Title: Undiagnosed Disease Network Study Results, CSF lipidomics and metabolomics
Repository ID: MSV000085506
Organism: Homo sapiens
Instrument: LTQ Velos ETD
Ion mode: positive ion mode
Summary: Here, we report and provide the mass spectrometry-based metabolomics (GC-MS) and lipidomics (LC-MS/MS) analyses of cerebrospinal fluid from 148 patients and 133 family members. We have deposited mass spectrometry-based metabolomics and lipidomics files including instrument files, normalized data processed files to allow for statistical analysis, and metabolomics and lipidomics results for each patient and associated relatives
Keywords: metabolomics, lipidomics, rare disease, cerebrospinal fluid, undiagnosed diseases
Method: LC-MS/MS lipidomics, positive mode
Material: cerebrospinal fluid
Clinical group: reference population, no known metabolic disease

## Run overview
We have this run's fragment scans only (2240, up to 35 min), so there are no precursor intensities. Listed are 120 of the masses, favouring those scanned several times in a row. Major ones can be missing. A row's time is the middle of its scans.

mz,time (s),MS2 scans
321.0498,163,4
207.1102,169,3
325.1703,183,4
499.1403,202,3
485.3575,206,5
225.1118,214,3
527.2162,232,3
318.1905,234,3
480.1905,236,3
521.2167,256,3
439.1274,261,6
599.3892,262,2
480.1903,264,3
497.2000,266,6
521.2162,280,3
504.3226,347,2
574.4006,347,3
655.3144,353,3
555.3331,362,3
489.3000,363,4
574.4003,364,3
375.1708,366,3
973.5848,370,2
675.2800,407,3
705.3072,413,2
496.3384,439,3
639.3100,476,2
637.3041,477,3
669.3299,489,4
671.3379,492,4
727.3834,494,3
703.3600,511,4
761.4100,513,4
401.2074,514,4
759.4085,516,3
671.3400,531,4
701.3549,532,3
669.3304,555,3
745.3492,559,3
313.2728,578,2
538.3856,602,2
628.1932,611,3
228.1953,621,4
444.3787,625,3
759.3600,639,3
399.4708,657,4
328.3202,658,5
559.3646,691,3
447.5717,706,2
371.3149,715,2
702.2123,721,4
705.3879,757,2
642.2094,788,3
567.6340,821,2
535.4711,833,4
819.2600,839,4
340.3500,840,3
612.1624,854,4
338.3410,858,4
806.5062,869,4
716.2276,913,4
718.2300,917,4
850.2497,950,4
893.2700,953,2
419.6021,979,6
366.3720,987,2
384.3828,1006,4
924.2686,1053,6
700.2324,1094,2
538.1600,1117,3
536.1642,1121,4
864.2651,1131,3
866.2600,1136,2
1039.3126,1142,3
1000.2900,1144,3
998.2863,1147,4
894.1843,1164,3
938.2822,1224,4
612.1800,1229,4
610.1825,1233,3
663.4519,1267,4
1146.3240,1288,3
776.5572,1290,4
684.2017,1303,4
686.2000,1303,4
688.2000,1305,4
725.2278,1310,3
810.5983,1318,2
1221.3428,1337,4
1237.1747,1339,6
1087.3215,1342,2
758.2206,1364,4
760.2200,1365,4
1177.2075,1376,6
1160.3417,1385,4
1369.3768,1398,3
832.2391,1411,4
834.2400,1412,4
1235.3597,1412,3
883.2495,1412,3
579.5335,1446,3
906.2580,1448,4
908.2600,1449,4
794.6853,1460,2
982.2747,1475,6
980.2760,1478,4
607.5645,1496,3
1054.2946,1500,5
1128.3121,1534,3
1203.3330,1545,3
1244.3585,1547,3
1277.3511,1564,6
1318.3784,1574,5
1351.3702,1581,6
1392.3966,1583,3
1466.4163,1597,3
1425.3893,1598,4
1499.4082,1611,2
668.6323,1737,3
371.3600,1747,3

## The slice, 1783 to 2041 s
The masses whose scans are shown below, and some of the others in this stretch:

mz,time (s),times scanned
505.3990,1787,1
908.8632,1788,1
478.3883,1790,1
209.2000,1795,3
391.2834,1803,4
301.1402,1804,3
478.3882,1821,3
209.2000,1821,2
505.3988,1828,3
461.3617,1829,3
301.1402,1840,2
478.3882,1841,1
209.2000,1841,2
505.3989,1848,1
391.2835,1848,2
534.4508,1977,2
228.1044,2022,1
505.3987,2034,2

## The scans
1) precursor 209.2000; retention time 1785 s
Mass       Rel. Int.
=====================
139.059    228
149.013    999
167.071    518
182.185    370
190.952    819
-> Ion formula probably C13H25N2+. A better scan would help confirm this. Some main peaks are unassigned, so the spectrum may be mixed.

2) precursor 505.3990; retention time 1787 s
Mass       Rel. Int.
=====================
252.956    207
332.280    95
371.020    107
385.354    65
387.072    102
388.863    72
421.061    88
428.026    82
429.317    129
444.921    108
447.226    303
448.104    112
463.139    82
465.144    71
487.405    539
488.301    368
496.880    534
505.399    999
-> Ion formula probably C30H53N2O4+. A better scan would help confirm this. Some main peaks are unassigned, so the spectrum may be mixed.

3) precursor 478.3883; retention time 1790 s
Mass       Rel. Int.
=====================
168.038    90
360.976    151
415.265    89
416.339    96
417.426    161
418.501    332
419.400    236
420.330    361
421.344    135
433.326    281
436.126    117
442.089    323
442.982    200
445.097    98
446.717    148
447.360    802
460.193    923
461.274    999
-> Ion formula probably C29H52NO4+. A better scan would help confirm this. Some main peaks are unassigned, so the spectrum may be mixed.

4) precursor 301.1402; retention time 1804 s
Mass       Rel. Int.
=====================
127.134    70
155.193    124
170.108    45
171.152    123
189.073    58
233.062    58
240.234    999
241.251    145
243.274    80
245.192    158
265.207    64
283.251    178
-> Composition C16H22NaO4+; not identified further. This ion alone may not settle the call.

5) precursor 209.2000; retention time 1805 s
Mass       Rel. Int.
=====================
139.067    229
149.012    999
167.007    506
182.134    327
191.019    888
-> Reads as siloxane background ion. A better scan would help confirm this.

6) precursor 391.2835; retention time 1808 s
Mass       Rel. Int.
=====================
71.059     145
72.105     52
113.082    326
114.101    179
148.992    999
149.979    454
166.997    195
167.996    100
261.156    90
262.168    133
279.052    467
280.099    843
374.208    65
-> Ion formula probably C24H39O4+. A better scan would help confirm this. Some main peaks are unassigned, so the spectrum may be mixed.

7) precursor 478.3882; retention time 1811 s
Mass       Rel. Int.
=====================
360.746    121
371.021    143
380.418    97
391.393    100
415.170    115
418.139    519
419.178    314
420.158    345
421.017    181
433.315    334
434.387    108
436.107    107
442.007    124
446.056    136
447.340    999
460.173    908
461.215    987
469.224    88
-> Ion formula probably C29H52NO4+. Some main peaks are unassigned, so the spectrum may be mixed.

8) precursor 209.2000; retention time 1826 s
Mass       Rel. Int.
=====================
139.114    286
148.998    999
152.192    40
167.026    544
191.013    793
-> Reads as siloxane background ion. A better scan would help confirm this.

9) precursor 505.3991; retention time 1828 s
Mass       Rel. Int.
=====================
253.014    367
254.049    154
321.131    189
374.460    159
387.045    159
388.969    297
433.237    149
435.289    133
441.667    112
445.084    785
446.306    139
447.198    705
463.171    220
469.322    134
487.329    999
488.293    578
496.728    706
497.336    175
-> Ion formula probably C30H53N2O4+. A better scan would help confirm this. Some main peaks are unassigned, so the spectrum may be mixed.

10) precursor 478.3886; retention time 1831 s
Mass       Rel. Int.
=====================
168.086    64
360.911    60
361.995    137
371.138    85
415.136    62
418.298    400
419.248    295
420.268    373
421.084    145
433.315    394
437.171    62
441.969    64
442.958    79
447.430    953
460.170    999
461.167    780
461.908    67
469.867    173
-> Ion formula probably C29H52NO4+. A better scan would help confirm this. Some main peaks are unassigned, so the spectrum may be mixed.

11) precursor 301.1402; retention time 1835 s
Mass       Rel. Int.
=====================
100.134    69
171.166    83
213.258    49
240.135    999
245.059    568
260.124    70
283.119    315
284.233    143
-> Composition C16H22NaO4+; not identified further. This ion alone may not settle the call.

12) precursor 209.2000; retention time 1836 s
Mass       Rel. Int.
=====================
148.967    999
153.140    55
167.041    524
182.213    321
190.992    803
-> Reads as siloxane background ion. A better scan would help confirm this.

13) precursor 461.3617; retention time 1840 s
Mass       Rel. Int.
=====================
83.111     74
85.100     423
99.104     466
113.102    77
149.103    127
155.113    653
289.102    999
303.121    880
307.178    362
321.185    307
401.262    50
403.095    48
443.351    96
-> Ion formula probably C29H49O4+. This ion alone may not settle the call. Some main peaks are unassigned, so the spectrum may be mixed.

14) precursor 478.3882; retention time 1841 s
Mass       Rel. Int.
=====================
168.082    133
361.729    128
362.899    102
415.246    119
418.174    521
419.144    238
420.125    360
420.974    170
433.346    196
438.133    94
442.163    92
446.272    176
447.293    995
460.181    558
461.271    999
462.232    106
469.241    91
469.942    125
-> Ion formula probably C29H52NO4+. A better scan would help confirm this. Some main peaks are unassigned, so the spectrum may be mixed.

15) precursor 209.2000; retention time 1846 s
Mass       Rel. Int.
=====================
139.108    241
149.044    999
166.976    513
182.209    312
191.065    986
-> Reads as siloxane background ion. A better scan would help confirm this.

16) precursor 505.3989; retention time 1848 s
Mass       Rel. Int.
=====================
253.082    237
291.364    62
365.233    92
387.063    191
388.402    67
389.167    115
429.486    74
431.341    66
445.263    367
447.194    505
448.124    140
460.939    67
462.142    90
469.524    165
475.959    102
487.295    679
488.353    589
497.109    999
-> Ion formula probably C30H53N2O4+. A better scan would help confirm this. Some main peaks are unassigned, so the spectrum may be mixed.

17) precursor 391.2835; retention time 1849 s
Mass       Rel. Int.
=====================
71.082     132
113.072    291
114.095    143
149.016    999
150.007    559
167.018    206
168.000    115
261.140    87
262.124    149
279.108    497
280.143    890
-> Ion formula probably C24H39O4+. A better scan would help confirm this. Some main peaks are unassigned, so the spectrum may be mixed.

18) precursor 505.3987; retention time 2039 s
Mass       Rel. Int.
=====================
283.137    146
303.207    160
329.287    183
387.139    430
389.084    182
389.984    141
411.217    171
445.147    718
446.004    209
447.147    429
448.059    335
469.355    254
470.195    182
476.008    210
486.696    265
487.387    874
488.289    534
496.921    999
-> Ion formula probably C30H53N2O4+. Some main peaks are unassigned, so the spectrum may be mixed.

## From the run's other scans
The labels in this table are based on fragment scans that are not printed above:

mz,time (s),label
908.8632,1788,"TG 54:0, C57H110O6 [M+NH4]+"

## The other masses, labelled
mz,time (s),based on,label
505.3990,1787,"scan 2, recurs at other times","tentatively C30H53N2O4+ (the spectrum may be mixed) (perhaps background, or a peak's tail)"
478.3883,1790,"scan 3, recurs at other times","tentatively C29H52NO4+ (the spectrum may be mixed) (perhaps background, or a peak's tail)"
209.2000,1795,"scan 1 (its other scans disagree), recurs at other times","tentatively C13H25N2+ (the spectrum may be mixed) (perhaps background, or a peak's tail)"
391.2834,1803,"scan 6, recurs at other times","tentatively C24H39O4+ (the spectrum may be mixed) (perhaps background, or a peak's tail)"
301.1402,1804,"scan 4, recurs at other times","probably C16H22NaO4+ (perhaps background, or a peak's tail)"
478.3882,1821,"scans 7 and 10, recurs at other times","tentatively C29H52NO4+ (the spectrum may be mixed) (perhaps background, or a peak's tail)"
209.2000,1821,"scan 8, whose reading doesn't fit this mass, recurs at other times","not assigned (perhaps background, or a peak's tail)"
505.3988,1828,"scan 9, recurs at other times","tentatively C30H53N2O4+ (the spectrum may be mixed) (perhaps background, or a peak's tail)"
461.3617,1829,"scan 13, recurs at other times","tentatively C29H49O4+ (the spectrum may be mixed) (perhaps background, or a peak's tail)"
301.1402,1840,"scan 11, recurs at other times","probably C16H22NaO4+ (perhaps background, or a peak's tail)"
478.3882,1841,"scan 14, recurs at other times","tentatively C29H52NO4+ (the spectrum may be mixed) (perhaps background, or a peak's tail)"
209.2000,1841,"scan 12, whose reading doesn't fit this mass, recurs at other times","not assigned (perhaps background, or a peak's tail)"
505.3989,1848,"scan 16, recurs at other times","tentatively C30H53N2O4+ (the spectrum may be mixed) (perhaps background, or a peak's tail)"
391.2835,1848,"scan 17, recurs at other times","tentatively C24H39O4+ (the spectrum may be mixed) (perhaps background, or a peak's tail)"
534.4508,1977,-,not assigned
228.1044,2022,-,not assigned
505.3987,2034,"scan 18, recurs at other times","tentatively C30H53N2O4+ (the spectrum may be mixed) (perhaps background, or a peak's tail)"